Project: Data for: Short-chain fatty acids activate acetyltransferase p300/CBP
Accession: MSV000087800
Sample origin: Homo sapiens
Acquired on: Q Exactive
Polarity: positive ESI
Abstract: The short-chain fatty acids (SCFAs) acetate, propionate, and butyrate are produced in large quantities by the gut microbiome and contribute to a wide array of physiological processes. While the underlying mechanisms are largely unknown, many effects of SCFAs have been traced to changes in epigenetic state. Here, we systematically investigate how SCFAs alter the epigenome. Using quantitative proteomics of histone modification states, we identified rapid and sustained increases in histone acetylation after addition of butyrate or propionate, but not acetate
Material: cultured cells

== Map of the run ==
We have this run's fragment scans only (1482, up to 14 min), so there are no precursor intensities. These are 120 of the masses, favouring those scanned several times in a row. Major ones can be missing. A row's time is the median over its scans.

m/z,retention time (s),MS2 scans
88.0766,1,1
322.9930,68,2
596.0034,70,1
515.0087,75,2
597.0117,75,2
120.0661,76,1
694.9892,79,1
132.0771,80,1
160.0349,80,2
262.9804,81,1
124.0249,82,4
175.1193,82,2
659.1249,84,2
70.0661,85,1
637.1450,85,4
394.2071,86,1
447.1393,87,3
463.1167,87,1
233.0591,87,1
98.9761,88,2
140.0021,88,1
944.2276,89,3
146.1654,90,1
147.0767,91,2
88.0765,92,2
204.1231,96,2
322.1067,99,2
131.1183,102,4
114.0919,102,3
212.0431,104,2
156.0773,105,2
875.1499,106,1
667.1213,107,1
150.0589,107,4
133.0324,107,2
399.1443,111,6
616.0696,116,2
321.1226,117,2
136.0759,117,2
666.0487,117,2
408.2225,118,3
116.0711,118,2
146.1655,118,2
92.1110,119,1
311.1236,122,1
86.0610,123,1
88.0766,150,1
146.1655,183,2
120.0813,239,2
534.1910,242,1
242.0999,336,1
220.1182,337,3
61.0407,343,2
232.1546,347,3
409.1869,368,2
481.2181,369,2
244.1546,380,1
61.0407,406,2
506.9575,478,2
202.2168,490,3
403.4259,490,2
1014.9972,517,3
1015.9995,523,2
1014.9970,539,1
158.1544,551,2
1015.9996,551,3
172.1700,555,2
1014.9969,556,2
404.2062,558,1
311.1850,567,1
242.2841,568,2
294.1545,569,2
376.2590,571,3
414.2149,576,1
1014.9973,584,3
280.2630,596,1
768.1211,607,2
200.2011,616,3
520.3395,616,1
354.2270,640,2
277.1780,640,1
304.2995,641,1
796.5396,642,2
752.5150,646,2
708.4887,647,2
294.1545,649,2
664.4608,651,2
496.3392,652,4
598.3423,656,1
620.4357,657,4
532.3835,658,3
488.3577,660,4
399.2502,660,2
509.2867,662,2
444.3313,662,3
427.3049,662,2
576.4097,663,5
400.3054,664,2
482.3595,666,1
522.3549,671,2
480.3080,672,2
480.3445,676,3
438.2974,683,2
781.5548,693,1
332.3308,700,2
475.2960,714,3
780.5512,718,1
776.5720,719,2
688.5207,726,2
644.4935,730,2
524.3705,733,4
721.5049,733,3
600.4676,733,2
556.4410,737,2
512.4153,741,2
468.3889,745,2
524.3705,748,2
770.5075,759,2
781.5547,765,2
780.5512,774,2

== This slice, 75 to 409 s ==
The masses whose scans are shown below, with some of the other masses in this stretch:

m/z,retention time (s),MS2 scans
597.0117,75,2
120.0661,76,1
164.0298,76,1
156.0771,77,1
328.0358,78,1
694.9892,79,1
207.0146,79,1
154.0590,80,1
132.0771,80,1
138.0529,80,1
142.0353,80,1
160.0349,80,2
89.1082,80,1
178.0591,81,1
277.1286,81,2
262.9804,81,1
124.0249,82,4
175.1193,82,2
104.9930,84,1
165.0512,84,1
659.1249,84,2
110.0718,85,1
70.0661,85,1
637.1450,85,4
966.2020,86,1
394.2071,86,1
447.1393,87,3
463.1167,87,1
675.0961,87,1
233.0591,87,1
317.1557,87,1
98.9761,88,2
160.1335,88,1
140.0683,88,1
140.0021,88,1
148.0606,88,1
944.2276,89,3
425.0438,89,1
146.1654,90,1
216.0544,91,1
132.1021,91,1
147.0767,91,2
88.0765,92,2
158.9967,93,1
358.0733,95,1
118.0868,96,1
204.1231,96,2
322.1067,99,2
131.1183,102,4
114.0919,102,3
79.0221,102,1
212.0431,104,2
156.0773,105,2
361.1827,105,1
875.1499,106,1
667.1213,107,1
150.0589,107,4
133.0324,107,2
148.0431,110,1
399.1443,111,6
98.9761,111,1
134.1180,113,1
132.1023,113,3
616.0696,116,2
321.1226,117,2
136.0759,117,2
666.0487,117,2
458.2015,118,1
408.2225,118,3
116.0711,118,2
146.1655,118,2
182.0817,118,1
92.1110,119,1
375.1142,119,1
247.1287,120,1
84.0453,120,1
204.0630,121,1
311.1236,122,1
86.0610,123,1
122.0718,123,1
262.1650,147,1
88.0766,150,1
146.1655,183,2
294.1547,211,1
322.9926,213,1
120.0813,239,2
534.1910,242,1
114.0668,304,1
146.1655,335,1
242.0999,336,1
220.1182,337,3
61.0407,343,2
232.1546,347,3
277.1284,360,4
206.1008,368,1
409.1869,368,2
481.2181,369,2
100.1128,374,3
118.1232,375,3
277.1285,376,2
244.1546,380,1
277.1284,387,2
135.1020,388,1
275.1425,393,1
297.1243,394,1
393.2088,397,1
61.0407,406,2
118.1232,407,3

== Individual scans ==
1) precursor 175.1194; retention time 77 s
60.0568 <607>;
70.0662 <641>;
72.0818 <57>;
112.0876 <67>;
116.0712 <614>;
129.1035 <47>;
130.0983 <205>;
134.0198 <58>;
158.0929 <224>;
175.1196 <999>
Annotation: [M+H]+ of Arginine (C6H14N4O2); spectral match. N=C(N)NCCCC(N)C(=O)O.
Assigned peaks:
  m/z 175.1196 C6H15N4O2+ precursor
  m/z 158.0929 C6H12N3O2+ (loss of NH3)
  m/z 130.0983 C5H12N3O+ (loss of CH3NO)
  m/z 116.0712 C5H10NO2+ from *CCCC(N)C(=O)O
  m/z 112.0876 C5H10N3+ (loss of CH5NO2)
  m/z 72.0818 C4H10N+ (loss of C2H5N3O2)
  m/z 70.0662 C4H8N+ (loss of C2H7N3O2)

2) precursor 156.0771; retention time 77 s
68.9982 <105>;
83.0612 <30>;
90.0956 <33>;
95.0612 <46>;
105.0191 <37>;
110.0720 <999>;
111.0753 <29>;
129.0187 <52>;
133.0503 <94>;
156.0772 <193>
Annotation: Likely histidine, NC(Cc1c[nH]cn1)C(=O)O (C6H9N3O2, [M+H]+). Confidence 0.85.
Assigned peaks:
  m/z 156.0772 C6H10N3O2+ precursor
  m/z 110.0720 C5H8N3+ histidine immonium
  m/z 95.0612 C5H7N2+ (loss of CH3NO2)
  m/z 68.9982 C3HO2+ (loss of C3H9N3)
Chance of each structure for C6H9N3O2 [M+H]+:
  histidine, NC(Cc1c[nH]cn1)C(=O)O: 0.85
  [2-amino-2-(1H-imidazol-5-yl)ethyl] formate, NC(COC=O)c1cnc[nH]1: 0.04
  something else: 0.11

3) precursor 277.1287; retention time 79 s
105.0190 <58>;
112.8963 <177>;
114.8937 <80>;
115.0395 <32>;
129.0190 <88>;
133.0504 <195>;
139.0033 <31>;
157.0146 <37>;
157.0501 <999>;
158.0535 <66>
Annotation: [M+H]+ of Triethyl citrate (C12H20O7); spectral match. CCOC(=O)CC(O)(CC(=O)OCC)C(=O)OCC.
Assigned peaks:
  m/z 157.0501 C7H9O4+ (loss of C5H12O3)
  m/z 133.0504 C5H9O4+ (loss of C7H12O3)
  m/z 129.0190 C5H5O4+ (loss of C7H16O3)
  m/z 115.0395 C5H7O3+ (loss of C7H14O4)
  m/z 105.0190 C3H5O4+ (loss of C9H16O3)

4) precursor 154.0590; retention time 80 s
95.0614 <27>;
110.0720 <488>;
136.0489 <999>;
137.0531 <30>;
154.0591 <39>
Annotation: Tentative composition C4H9N3NaO2+. A better scan would help confirm this. Confidence 0.79.
Assigned peaks:
  m/z 154.0591 C4H9N3NaO2+ precursor
  m/z 136.0489 C4H7N3NaO+ (loss of H2O)
Chance of each structure for C4H9N3O2 [M+Na]+:
  Creatine, CN(CC(=O)O)C(=N)N: 0.28
  something else: 0.72

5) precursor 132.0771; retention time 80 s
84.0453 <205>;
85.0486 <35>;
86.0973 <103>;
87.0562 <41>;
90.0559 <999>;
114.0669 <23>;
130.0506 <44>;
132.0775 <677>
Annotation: Likely Creatine, CN(CC(=O)O)C(=N)N (C4H9N3O2, [M+H]+). Confidence 0.86.
Assigned peaks:
  m/z 132.0775 C4H10N3O2+ precursor
  m/z 90.0559 C3H8NO2+ (loss of CH2N2)
  m/z 87.0562 C3H7N2O+ (loss of CH3NO)
Chance of each structure for C4H9N3O2 [M+H]+:
  Creatine, CN(CC(=O)O)C(=N)N: 0.86
  something else: 0.14

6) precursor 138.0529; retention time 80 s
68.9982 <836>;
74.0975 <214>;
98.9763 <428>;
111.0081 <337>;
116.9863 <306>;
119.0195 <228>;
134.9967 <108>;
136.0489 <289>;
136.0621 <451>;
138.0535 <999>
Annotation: Composition C5H9NNaO2+; not identified further. Another ion of the same compound would help confirm this. Much of the strong signal is not assigned to this ion.

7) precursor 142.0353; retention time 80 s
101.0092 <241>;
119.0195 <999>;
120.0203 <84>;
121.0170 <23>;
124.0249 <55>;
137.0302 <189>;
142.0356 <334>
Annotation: Reads as magnesium adduct ion (MgC4H8NO3+). Confidence 0.95.

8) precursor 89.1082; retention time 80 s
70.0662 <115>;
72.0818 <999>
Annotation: C4H13N2+; most likely C4H12N2 as [M+H]+. No structure assigned. Confidence 0.81.
Assigned peaks:
  m/z 72.0818 C4H10N+ (loss of NH3)
Chance of each structure for C4H12N2 [M+H]+:
  Putrescine, NCCCCN: 0.21
  1,1-Dimethylethylenediamine, CN(C)CCN: 0.05
  N-Ethylethylenediamine, CCNCCN: 0.03
  something else: 0.71

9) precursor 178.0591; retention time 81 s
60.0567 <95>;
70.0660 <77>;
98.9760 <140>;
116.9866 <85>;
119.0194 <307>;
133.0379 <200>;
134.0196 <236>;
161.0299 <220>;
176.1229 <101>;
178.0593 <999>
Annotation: Elutes with scan 2, and the two masses fit one molecule, C6H9N3O2, as [M+H]+ there and [M+Na]+ here. So this ion is probably C6H9N3NaO2+.

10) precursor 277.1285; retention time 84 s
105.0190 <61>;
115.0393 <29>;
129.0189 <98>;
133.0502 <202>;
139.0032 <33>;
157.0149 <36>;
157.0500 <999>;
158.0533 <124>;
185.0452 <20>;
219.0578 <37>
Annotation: [M+H]+, C12H20O7, CCOC(=O)CC(O)(CC(=O)OCC)C(=O)OCC, Triethyl citrate [level 2].
Assigned peaks:
  m/z 157.0500 C7H9O4+ (loss of C5H12O3)
  m/z 133.0502 C5H9O4+ (loss of C7H12O3)
  m/z 129.0189 C5H5O4+ (loss of C7H16O3)
  m/z 115.0393 C5H7O3+ (loss of C7H14O4)
  m/z 105.0190 C3H5O4+ (loss of C9H16O3)

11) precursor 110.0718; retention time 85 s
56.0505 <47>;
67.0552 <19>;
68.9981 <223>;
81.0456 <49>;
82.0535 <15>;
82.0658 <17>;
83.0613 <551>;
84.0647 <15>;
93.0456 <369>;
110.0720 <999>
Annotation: C5H8N3+; most likely C5H7N3 as [M+H]+. No structure assigned. Confidence 0.89.
Assigned peaks:
  m/z 110.0720 C5H8N3+ precursor
  m/z 93.0456 C5H5N2+ (loss of NH3)
  m/z 83.0613 C4H7N2+ (loss of HCN)
  m/z 81.0456 C4H5N2+ (loss of CH3N)
  m/z 56.0505 C3H6N+ (loss of C2H2N2)
Chance of each structure for C5H7N3 [M+H]+:
  2-(1H-imidazol-5-yl)ethenamine, NC=Cc1cnc[nH]1: 0.07
  3,4-diaminopyridine, N=c1cc[nH]cc1N: 0.04
  something else: 0.89

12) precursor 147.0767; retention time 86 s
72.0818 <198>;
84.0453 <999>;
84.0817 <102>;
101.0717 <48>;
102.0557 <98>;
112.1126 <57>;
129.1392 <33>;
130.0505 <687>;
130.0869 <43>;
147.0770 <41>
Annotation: C5H10N2O3, seen as [M+H]+. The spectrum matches Glutamine, NC(=O)CCC(N)C(=O)O (MSI level 2).
Assigned peaks:
  m/z 147.0770 C5H11N2O3+ precursor
  m/z 130.0505 C5H8NO3+ (loss of NH3)
  m/z 102.0557 C4H8NO2+ (loss of CH3NO)
  m/z 101.0717 C4H9N2O+ (loss of CH2O2)
  m/z 84.0453 C4H6NO+ (loss of CH5NO2)

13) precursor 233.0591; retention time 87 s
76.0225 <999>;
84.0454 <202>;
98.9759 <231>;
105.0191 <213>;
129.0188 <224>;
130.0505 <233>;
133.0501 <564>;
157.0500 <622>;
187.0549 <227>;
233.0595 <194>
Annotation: Tentative composition C8H13N2O4S+. Confidence 0.88.
Assigned peaks:
  m/z 233.0595 C8H13N2O4S+ precursor
  m/z 187.0549 C7H11N2O2S+ (loss of CH2O2)
  m/z 157.0500 C7H9O4+ (loss of CH4N2S)
  m/z 133.0501 C5H9O4+ (loss of C3H4N2S)
  m/z 130.0505 C5H8NO3+ (loss of C3H5NOS)
  m/z 129.0188 C5H5O4+ (loss of C3H8N2S)
  m/z 105.0191 C3H5O4+ (loss of C5H8N2S)
  m/z 98.9759 H3O4S+ (loss of C8H10N2)
  m/z 84.0454 C4H6NO+ (loss of C4H7NO3S)
  m/z 76.0225 C2H6NS+ (loss of C6H7NO4)

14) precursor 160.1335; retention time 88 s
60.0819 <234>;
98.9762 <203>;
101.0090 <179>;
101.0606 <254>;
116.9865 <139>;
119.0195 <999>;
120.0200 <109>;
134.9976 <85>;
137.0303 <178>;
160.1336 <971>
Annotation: Tentative composition C8H18NO2+. This spectrum alone may not be enough to confirm it. Much of the strong signal is not assigned to this ion.

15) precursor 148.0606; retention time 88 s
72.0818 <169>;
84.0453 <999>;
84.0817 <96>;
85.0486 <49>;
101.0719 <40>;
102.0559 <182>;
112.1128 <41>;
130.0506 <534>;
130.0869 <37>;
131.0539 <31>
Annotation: [M+H]+, C5H9NO4, NC(CCC(=O)O)C(=O)O, glutamic acid [level 2].
Assigned peaks:
  m/z 130.0506 C5H8NO3+ (loss of H2O)
  m/z 102.0559 C4H8NO2+ (loss of CH2O2)
  m/z 84.0453 C4H6NO+ (loss of CH2O2 + H2O)

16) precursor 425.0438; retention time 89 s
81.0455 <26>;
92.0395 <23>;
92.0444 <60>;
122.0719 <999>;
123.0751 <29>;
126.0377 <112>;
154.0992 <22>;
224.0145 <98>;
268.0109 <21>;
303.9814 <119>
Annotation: Composition C12H19N4O7P2S+; not identified further. Confidence 1.00. Class: Diazines.
Assigned peaks:
  m/z 126.0377 C6H8NS+
  m/z 122.0719 C6H8N3+

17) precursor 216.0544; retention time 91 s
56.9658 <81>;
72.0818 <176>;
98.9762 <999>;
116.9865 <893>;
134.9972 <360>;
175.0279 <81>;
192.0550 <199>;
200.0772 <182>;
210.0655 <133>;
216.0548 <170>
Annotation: Reads as calcium adduct ion (CaC7H14NO4+). Confidence 0.66.

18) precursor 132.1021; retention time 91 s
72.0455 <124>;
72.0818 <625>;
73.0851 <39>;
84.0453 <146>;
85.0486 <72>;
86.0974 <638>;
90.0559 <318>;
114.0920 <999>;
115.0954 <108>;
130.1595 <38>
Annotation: C6H14NO2+; most likely C6H13NO2 as [M+H]+. No structure assigned. Confidence 0.93.
Assigned peaks:
  m/z 114.0920 C6H12NO+ (loss of H2O)
  m/z 90.0559 C3H8NO2+ (loss of C3H6)
  m/z 86.0974 C5H12N+ (loss of CH2O2)
  m/z 84.0453 C4H6NO+
  m/z 72.0818 C4H10N+ (loss of C2H4O2)
  m/z 72.0455 C3H6NO+ (loss of C3H8O)

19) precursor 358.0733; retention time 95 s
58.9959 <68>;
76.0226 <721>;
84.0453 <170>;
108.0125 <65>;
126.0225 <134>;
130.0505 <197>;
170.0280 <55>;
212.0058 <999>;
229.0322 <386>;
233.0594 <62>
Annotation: C10H20N3O7S2+; most likely C10H19N3O7S2 as [M+H]+. No structure assigned. Confidence 0.98. Class: Carboxylic acids and derivatives.
Assigned peaks:
  m/z 233.0594 C8H13N2O4S+ (loss of C2H7NO3S)
  m/z 229.0322 C5H13N2O4S2+ (loss of C5H7NO3)
  m/z 212.0058 C5H10NO4S2+ (loss of C5H10N2O3)
  m/z 170.0280 C7H8NO2S+
  m/z 130.0505 C5H8NO3+
  m/z 126.0225 C2H8NO3S+
  m/z 108.0125 C2H6NO2S+
  m/z 84.0453 C4H6NO+
  m/z 76.0226 C2H6NS+
  m/z 58.9959 C2H3S+
Chance of each structure for C10H19N3O7S2 [M+H]+:
  NC(CCC(=O)NC(CS)C(=O)NCCS(=O)(=O)O)C(=O)O (in silico): 0.22
  something else: 0.78

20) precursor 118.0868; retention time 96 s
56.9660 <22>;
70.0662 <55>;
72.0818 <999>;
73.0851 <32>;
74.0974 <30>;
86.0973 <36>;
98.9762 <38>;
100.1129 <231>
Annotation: Composition C5H12NO2+; not identified further. Confidence 0.92.
Assigned peaks:
  m/z 72.0818 C4H10N+ (loss of CH2O2)
  m/z 70.0662 C4H8N+ (loss of CH4O2)

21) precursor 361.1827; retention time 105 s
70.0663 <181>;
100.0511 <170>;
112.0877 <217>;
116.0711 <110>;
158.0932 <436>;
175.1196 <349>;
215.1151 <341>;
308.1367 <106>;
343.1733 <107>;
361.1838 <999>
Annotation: C13H25N6O6+; most likely C13H24N6O6 as [M+H]+. No structure assigned. Confidence 0.92. Class: Polypeptides.
Assigned peaks:
  m/z 361.1838 C13H25N6O6+ precursor
  m/z 343.1733 C13H23N6O5+ (loss of H2O)
  m/z 308.1367 C13H18N5O4+ (loss of 2 H2O + NH3)
  m/z 215.1151 C8H15N4O3+ (loss of C5H10N2O3)
  m/z 175.1196 C6H15N4O2+ (loss of C7H10N2O4)
  m/z 158.0932 C6H12N3O2+
  m/z 116.0711 C5H10NO2+
  m/z 112.0877 C5H10N3+
  m/z 100.0511 C3H6N3O+
  m/z 70.0663 C4H8N+

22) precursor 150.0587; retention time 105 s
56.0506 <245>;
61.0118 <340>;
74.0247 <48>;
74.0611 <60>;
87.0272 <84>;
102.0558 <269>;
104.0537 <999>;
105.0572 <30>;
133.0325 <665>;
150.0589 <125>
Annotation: [M+H]+, C5H11NO2S, CSCCC(N)C(=O)O, Methionine [level 2].
Assigned peaks:
  m/z 150.0589 C5H12NO2S+ precursor
  m/z 133.0325 C5H9O2S+ (loss of NH3)
  m/z 104.0537 C4H10NS+ (loss of CH2O2)
  m/z 102.0558 C4H8NO2+ (loss of CH4S)
  m/z 87.0272 C4H7S+ (loss of CH5NO2)
  m/z 74.0611 C3H8NO+ (loss of C2H4OS)
  m/z 74.0247 C2H4NO2+ (loss of C3H8S)
  m/z 61.0118 C2H5S+ (loss of C3H7NO2)
  m/z 56.0506 C3H6N+ (loss of C2H6O2S)

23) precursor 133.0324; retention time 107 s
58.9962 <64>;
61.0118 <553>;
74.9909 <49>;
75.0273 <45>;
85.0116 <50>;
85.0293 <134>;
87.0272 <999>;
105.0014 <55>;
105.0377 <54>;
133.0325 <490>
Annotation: Comes out with scan 22, and together they fit one molecule, C5H11NO2S, as [M+H]+ there and [M+H-NH3]+ here. So this ion is probably C5H9O2S+.
Assigned peaks:
  m/z 133.0325 C5H9O2S+ precursor
  m/z 105.0377 C4H9OS+ (loss of CO)
  m/z 105.0014 C3H5O2S+ (loss of C2H4)
  m/z 87.0272 C4H7S+ (loss of CH2O2)
  m/z 85.0293 C4H5O2+ (loss of CH4S)
  m/z 85.0116 C4H5S+ (loss of CH4O2)
  m/z 75.0273 C3H7S+ (loss of C2H2O2)
  m/z 74.9909 C2H3OS+ (loss of C3H6O)
  m/z 61.0118 C2H5S+ (loss of C3H4O2)
  m/z 58.9962 C2H3S+ (loss of C3H6O2)
Chance of each structure for C5H8O2S [M+H]+:
  3-methylsulfanyloxolan-2-one, CSC1CCOC1=O: 0.42
  something else: 0.58

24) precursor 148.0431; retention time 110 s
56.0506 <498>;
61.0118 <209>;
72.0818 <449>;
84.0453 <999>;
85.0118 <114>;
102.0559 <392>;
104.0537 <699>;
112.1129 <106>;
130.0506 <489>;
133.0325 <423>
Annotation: Tentative composition C5H10NO2S+. Confidence 0.52.
Assigned peaks:
  m/z 104.0537 C4H10NS+ (loss of CO2)
  m/z 102.0559 C4H8NO2+ (loss of CH2S)
  m/z 85.0118 C4H5S+ (loss of CH5NO2)
  m/z 84.0453 C4H6NO+ (loss of CH4OS)
  m/z 72.0818 C4H10N+ (loss of CO2S)
  m/z 61.0118 C2H5S+ (loss of C3H5NO2)
  m/z 56.0506 C3H6N+ (loss of C2H4O2S)

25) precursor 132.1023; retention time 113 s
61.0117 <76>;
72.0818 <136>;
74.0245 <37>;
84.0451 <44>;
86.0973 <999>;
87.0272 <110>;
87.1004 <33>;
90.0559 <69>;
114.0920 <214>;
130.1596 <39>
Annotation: Composition C6H14NO2+; not identified further. Confidence 1.00.
Assigned peaks:
  m/z 114.0920 C6H12NO+ (loss of H2O)
  m/z 90.0559 C3H8NO2+ (loss of C3H6)
  m/z 86.0973 C5H12N+ (loss of CH2O2)
  m/z 84.0451 C4H6NO+
  m/z 72.0818 C4H10N+ (loss of C2H4O2)

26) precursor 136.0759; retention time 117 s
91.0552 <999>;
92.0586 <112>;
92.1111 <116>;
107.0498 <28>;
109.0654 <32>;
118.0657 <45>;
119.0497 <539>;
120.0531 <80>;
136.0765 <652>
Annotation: Composition C8H10NO+; not identified further. May be an in-source fragment. Confidence 1.00.
Assigned peaks:
  m/z 136.0765 C8H10NO+ precursor
  m/z 119.0497 C8H7O+ (loss of NH3)
  m/z 118.0657 C8H8N+ (loss of H2O)
  m/z 91.0552 C7H7+ (loss of CH3NO)

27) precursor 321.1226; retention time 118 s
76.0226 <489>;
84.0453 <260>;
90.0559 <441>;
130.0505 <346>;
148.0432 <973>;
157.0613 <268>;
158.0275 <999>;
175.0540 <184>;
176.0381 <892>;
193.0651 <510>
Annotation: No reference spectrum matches. Formula candidates: C11H21N4O5S+ 0.11. By mass alone: 157.0613 C6H9N2O3+, 130.0505 C5H8NO3+, 90.0559 C3H8NO2+, 84.0453 C4H6NO+. Often a marker: 84.0453 (glutamate or glutamine fragment); isomers are possible.

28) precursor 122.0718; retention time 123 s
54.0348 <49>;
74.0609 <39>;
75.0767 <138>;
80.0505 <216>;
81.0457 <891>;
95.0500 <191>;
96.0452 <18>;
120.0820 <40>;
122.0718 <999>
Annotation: Composition C6H8N3+; not identified further. Confidence 1.00.
Assigned peaks:
  m/z 122.0718 C6H8N3+ precursor
  m/z 81.0457 C4H5N2+ (loss of C2H3N)
  m/z 80.0505 C5H6N+ (loss of CH2N2)
  m/z 54.0348 C3H4N+ (loss of C3H4N2)

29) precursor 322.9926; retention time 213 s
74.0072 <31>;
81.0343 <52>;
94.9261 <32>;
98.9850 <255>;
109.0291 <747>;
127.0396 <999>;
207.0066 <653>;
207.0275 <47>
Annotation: Composition C6H13O11P2+; not identified further. Confidence 1.00.
Assigned peaks:
  m/z 207.0275 C3H12O8P+ (loss of C3HO3P)
  m/z 127.0396 C6H7O3+
  m/z 109.0291 C6H5O2+
  m/z 98.9850 H4O4P+
  m/z 81.0343 C5H5O+

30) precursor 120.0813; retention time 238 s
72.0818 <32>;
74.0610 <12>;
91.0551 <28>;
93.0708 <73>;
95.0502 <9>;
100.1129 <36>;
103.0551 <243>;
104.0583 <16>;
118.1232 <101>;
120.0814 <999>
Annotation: Composition C8H10N+; not identified further. Confidence 0.94.
Assigned peaks:
  m/z 120.0814 C8H10N+ precursor
  m/z 103.0551 C8H7+ (loss of NH3)
  m/z 93.0708 C7H9+ (loss of HCN)
  m/z 91.0551 C7H7+ (loss of CH3N)

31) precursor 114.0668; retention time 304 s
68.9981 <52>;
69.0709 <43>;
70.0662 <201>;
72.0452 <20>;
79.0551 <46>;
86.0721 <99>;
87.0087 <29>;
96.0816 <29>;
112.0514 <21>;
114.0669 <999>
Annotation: Composition C4H8N3O+; not identified further.

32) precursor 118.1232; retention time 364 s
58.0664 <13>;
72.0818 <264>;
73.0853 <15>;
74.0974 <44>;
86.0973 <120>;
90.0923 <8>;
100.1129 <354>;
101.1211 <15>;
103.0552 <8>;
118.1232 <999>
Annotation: Best structure, with high confidence: N,N-Diethylethanolamine, CCN(CC)CCO (C6H15NO, [M+H]+). Confidence 0.98.
Assigned peaks:
  m/z 118.1232 C6H16NO+ precursor
  m/z 100.1129 C6H14N+ (loss of H2O)
  m/z 86.0973 C5H12N+ (loss of CH4O)
  m/z 74.0974 C4H12N+ (loss of C2H4O)
  m/z 72.0818 C4H10N+ (loss of C2H6O)
Chance of each structure for C6H15NO [M+H]+:
  N,N-Diethylethanolamine, CCN(CC)CCO: 0.98
  something else: 0.02

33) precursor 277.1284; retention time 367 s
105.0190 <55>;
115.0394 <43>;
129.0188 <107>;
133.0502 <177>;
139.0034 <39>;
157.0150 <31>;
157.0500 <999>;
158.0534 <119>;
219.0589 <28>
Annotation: [M+H]+, C12H20O7, CCOC(=O)CC(O)(CC(=O)OCC)C(=O)OCC, Triethyl citrate [level 2].
Assigned peaks:
  m/z 157.0500 C7H9O4+ (loss of C5H12O3)
  m/z 133.0502 C5H9O4+ (loss of C7H12O3)
  m/z 129.0188 C5H5O4+ (loss of C7H16O3)
  m/z 115.0394 C5H7O3+ (loss of C7H14O4)
  m/z 105.0190 C3H5O4+ (loss of C9H16O3)

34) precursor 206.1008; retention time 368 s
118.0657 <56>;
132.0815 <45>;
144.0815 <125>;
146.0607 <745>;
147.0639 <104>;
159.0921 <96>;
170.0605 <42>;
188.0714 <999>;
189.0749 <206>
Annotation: Likely Tryptophan, NC(Cc1c[nH]c2ccccc12)C(=O)O (C11H12N2O2, [M+H]+). The selected precursor is its M+1 isotope peak. Confidence 0.79.

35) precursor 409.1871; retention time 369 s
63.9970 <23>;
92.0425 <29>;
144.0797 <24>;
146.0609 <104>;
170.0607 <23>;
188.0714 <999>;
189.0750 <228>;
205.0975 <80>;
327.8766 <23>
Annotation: Composition C22H25N4O4+; not identified further. Confidence 0.99. Class: Indoles and derivatives.
Assigned peaks:
  m/z 205.0975 C11H13N2O2+
  m/z 188.0714 C11H10NO2+
  m/z 146.0609 C9H8NO+

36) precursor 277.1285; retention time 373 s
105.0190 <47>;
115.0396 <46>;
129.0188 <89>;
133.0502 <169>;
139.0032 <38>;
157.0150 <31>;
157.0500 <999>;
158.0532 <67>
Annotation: Level 2: Triethyl citrate | C12H20O7 | [M+H]+ | CCOC(=O)CC(O)(CC(=O)OCC)C(=O)OCC.
Assigned peaks:
  m/z 157.0500 C7H9O4+ (loss of C5H12O3)
  m/z 133.0502 C5H9O4+ (loss of C7H12O3)
  m/z 129.0188 C5H5O4+ (loss of C7H16O3)
  m/z 115.0396 C5H7O3+ (loss of C7H14O4)
  m/z 105.0190 C3H5O4+ (loss of C9H16O3)

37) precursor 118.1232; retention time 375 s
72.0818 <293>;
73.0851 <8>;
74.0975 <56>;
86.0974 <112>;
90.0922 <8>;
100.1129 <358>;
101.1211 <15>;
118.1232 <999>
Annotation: Best structure, with high confidence: N,N-Diethylethanolamine, CCN(CC)CCO (C6H15NO, [M+H]+). Confidence 0.98. Class: Organonitrogen compounds.
Assigned peaks:
  m/z 118.1232 C6H16NO+ precursor
  m/z 100.1129 C6H14N+ (loss of H2O)
  m/z 86.0974 C5H12N+ (loss of CH4O)
  m/z 74.0975 C4H12N+ (loss of C2H4O)
  m/z 72.0818 C4H10N+ (loss of C2H6O)
Chance of each structure for C6H15NO [M+H]+:
  N,N-Diethylethanolamine, CCN(CC)CCO: 0.98
  something else: 0.02

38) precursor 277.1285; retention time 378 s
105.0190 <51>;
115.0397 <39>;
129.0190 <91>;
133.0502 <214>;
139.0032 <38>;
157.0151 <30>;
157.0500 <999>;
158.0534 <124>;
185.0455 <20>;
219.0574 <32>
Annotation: Putatively Triethyl citrate (C12H20O7, [M+H]+): C(C)OC(=O)CC(O)(CC(=O)OCC)C(=O)OCC.
Assigned peaks:
  m/z 157.0500 C7H9O4+ (loss of C5H12O3)
  m/z 133.0502 C5H9O4+ (loss of C7H12O3)
  m/z 129.0190 C5H5O4+ (loss of C7H16O3)
  m/z 115.0397 C5H7O3+ (loss of C7H14O4)
  m/z 105.0190 C3H5O4+ (loss of C9H16O3)

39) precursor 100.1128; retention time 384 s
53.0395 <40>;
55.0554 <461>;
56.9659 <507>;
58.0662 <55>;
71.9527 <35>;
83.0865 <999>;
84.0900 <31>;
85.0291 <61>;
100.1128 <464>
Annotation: Composition C6H14N+; not identified further. Confidence 1.00.
Assigned peaks:
  m/z 100.1128 C6H14N+ precursor
  m/z 83.0865 C6H11+ (loss of NH3)
  m/z 58.0662 C3H8N+ (loss of C3H6)
  m/z 55.0554 C4H7+ (loss of C2H7N)

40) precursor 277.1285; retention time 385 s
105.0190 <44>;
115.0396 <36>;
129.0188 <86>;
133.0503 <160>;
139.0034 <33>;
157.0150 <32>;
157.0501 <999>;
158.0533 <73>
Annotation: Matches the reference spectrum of Triethyl citrate. Formula C12H20O7, ion [M+H]+, structure CCOC(=O)CC(O)(CC(=O)OCC)C(=O)OCC.
Assigned peaks:
  m/z 157.0501 C7H9O4+ (loss of C5H12O3)
  m/z 133.0503 C5H9O4+ (loss of C7H12O3)
  m/z 129.0188 C5H5O4+ (loss of C7H16O3)
  m/z 115.0396 C5H7O3+ (loss of C7H14O4)
  m/z 105.0190 C3H5O4+ (loss of C9H16O3)

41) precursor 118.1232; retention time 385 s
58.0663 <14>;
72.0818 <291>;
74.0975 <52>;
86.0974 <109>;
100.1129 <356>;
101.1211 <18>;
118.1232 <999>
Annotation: Best structure, with high confidence: N,N-Diethylethanolamine, CCN(CC)CCO (C6H15NO, [M+H]+). Confidence 0.98.
Assigned peaks:
  m/z 118.1232 C6H16NO+ precursor
  m/z 100.1129 C6H14N+ (loss of H2O)
  m/z 86.0974 C5H12N+ (loss of CH4O)
  m/z 74.0975 C4H12N+ (loss of C2H4O)
  m/z 72.0818 C4H10N+ (loss of C2H6O)
  m/z 58.0663 C3H8N+ (loss of C3H8O)
Chance of each structure for C6H15NO [M+H]+:
  N,N-Diethylethanolamine, CCN(CC)CCO: 0.98
  something else: 0.02

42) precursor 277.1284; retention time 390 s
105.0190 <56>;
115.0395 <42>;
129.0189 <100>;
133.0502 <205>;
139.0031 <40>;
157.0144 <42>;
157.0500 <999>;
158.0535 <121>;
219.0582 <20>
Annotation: Triethyl citrate, C12H20O7, [M+H]+, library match (level 2). SMILES CCOC(=O)CC(O)(CC(=O)OCC)C(=O)OCC.
Assigned peaks:
  m/z 157.0500 C7H9O4+ (loss of C5H12O3)
  m/z 133.0502 C5H9O4+ (loss of C7H12O3)
  m/z 129.0189 C5H5O4+ (loss of C7H16O3)
  m/z 115.0395 C5H7O3+ (loss of C7H14O4)
  m/z 105.0190 C3H5O4+ (loss of C9H16O3)

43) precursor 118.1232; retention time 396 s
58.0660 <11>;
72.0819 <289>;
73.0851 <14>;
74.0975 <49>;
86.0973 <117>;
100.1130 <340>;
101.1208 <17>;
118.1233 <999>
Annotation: Best structure, with high confidence: N,N-Diethylethanolamine, CCN(CC)CCO (C6H15NO, [M+H]+). Confidence 0.98.
Assigned peaks:
  m/z 118.1233 C6H16NO+ precursor
  m/z 100.1130 C6H14N+ (loss of H2O)
  m/z 86.0973 C5H12N+ (loss of CH4O)
  m/z 74.0975 C4H12N+ (loss of C2H4O)
  m/z 72.0819 C4H10N+ (loss of C2H6O)
Chance of each structure for C6H15NO [M+H]+:
  N,N-Diethylethanolamine, CCN(CC)CCO: 0.98
  something else: 0.02

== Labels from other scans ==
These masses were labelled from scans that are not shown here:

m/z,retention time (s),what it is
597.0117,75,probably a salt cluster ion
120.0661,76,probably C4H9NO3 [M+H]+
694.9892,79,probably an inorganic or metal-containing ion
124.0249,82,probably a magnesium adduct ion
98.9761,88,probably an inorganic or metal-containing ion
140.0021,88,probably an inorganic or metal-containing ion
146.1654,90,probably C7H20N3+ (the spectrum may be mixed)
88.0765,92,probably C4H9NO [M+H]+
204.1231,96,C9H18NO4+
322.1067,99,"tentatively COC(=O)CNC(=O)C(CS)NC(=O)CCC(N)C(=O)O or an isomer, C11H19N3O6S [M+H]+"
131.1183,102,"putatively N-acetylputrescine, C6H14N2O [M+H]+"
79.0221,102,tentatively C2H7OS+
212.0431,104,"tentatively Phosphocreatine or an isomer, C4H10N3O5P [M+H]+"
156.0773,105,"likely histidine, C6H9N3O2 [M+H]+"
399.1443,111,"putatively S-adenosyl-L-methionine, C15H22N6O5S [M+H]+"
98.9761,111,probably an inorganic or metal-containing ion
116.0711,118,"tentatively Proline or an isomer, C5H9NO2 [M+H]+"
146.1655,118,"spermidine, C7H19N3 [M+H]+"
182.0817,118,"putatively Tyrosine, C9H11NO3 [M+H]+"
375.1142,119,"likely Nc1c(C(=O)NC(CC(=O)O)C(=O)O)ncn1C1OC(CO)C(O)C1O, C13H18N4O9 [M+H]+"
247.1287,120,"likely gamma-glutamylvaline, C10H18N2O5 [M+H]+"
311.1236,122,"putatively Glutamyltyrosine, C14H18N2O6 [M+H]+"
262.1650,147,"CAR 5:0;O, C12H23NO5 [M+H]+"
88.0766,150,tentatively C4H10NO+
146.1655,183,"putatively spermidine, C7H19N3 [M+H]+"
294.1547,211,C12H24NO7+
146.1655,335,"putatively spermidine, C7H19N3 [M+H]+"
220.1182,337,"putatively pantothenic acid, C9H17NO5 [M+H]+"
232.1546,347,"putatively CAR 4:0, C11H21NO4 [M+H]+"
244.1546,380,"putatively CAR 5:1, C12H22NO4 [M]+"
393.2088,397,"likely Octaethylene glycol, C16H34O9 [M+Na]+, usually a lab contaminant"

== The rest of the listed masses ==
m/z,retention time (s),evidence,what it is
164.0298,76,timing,probably [M+2Na-H]+ of the molecule that gives 120.0661 (C4H9NO3)
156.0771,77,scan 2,"likely histidine, C6H9N3O2 [M+H]+"
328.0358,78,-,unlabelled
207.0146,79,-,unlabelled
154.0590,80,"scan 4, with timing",probably [M+Na]+ of the molecule that gives 132.0771 (likely Creatine)
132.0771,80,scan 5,"likely Creatine, C4H9N3O2 [M+H]+"
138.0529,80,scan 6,probably C5H9NNaO2+ (the spectrum may be mixed)
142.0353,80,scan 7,probably a magnesium adduct ion
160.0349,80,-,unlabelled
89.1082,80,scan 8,probably C4H12N2 [M+H]+
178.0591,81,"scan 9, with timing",probably [M+Na]+ of the molecule that gives 156.0771 (likely histidine)
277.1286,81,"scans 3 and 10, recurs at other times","putatively Triethyl citrate, C12H20O7 [M+H]+, usually a lab contaminant (perhaps background, or a peak's tail)"
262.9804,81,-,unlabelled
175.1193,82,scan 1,"putatively Arginine, C6H14N4O2 [M+H]+"
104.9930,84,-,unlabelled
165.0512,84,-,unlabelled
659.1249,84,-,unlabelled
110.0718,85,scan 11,probably C5H7N3 [M+H]+
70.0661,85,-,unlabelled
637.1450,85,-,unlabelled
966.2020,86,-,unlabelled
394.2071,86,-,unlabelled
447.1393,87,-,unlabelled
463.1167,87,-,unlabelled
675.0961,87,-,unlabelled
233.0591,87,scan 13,tentatively C8H13N2O4S+
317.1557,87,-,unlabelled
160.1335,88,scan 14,tentatively C8H18NO2+ (the spectrum may be mixed)
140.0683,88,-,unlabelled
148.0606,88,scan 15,"putatively glutamic acid, C5H9NO4 [M+H]+"
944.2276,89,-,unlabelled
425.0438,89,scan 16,C12H19N4O7P2S+
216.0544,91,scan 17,probably a calcium adduct ion
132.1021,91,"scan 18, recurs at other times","probably C6H13NO2 [M+H]+ (perhaps background, or a peak's tail)"
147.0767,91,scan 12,"putatively Glutamine, C5H10N2O3 [M+H]+"
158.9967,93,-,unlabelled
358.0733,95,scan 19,probably C10H19N3O7S2 [M+H]+
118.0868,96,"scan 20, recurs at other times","C5H12NO2+ (perhaps background, or a peak's tail)"
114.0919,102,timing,probably [M+H-NH3]+ of the molecule that gives 131.1183 (putatively N-acetylputrescine)
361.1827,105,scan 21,probably C13H24N6O6 [M+H]+
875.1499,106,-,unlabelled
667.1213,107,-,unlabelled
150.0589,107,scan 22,"putatively Methionine, C5H11NO2S [M+H]+"
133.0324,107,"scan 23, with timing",probably [M+H-NH3]+ of the molecule that gives 150.0589 (putatively Methionine)
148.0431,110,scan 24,tentatively C5H10NO2S+
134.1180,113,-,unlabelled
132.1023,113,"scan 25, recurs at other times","C6H14NO2+ (perhaps background, or a peak's tail)"
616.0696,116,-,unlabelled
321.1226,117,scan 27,unlabelled
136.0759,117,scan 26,C8H10NO+
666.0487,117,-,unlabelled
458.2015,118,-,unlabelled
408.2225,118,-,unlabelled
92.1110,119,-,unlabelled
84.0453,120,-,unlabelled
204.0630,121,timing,probably [M+Na]+ of the molecule that gives 182.0817 (putatively Tyrosine)
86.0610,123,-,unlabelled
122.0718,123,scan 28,C6H8N3+
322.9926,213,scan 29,C6H13O11P2+
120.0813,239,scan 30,C8H10N+
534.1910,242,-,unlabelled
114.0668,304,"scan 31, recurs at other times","probably C4H8N3O+ (perhaps background, or a peak's tail)"
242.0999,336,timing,probably [M+Na]+ of the molecule that gives 220.1182 (putatively pantothenic acid)
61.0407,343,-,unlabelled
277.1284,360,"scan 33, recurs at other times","putatively Triethyl citrate, C12H20O7 [M+H]+, usually a lab contaminant (perhaps background, or a peak's tail)"
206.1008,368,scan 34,perhaps an isotope peak of C11H13N2O2+
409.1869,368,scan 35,C22H25N4O4+
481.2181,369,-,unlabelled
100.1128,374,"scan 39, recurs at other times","C6H14N+ (perhaps background, or a peak's tail)"
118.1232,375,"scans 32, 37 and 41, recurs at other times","N,N-Diethylethanolamine, C6H15NO [M+H]+, usually a lab contaminant (perhaps background, or a peak's tail)"
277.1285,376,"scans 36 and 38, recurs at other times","putatively Triethyl citrate, C12H20O7 [M+H]+, usually a lab contaminant (perhaps background, or a peak's tail)"
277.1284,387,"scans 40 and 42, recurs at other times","putatively Triethyl citrate, C12H20O7 [M+H]+, usually a lab contaminant (perhaps background, or a peak's tail)"
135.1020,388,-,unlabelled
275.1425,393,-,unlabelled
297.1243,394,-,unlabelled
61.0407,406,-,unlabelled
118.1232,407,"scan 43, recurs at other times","N,N-Diethylethanolamine, C6H15NO [M+H]+, usually a lab contaminant (perhaps background, or a peak's tail)"

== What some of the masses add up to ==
- At 76 s, 2 masses probably come from one molecule, C4H9NO3: 120.0661 [M+H]+ and 164.0298 [M+2Na-H]+.
- At 77 s, 2 masses probably come from one molecule, likely histidine (C6H9N3O2): 156.0771 [M+H]+ and 178.0591 [M+Na]+.
- At 80 s, 2 masses probably come from one molecule, likely Creatine (C4H9N3O2): 132.0771 [M+H]+ and 154.0590 [M+Na]+.
- At 102 s, 2 masses probably come from one molecule, putatively N-acetylputrescine (C6H14N2O): 131.1183 [M+H]+ and 114.0919 [M+H-NH3]+.
- At 107 s, 2 masses probably come from one molecule, putatively Methionine (C5H11NO2S): 150.0589 [M+H]+ and 133.0324 [M+H-NH3]+.
- At 118 s, 2 masses probably come from one molecule, putatively Tyrosine (C9H11NO3): 182.0817 [M+H]+ and 204.0630 [M+Na]+.
- At 337 s, 2 masses probably come from one molecule, putatively pantothenic acid (C9H17NO5): 220.1182 [M+H]+ and 242.0999 [M+Na]+.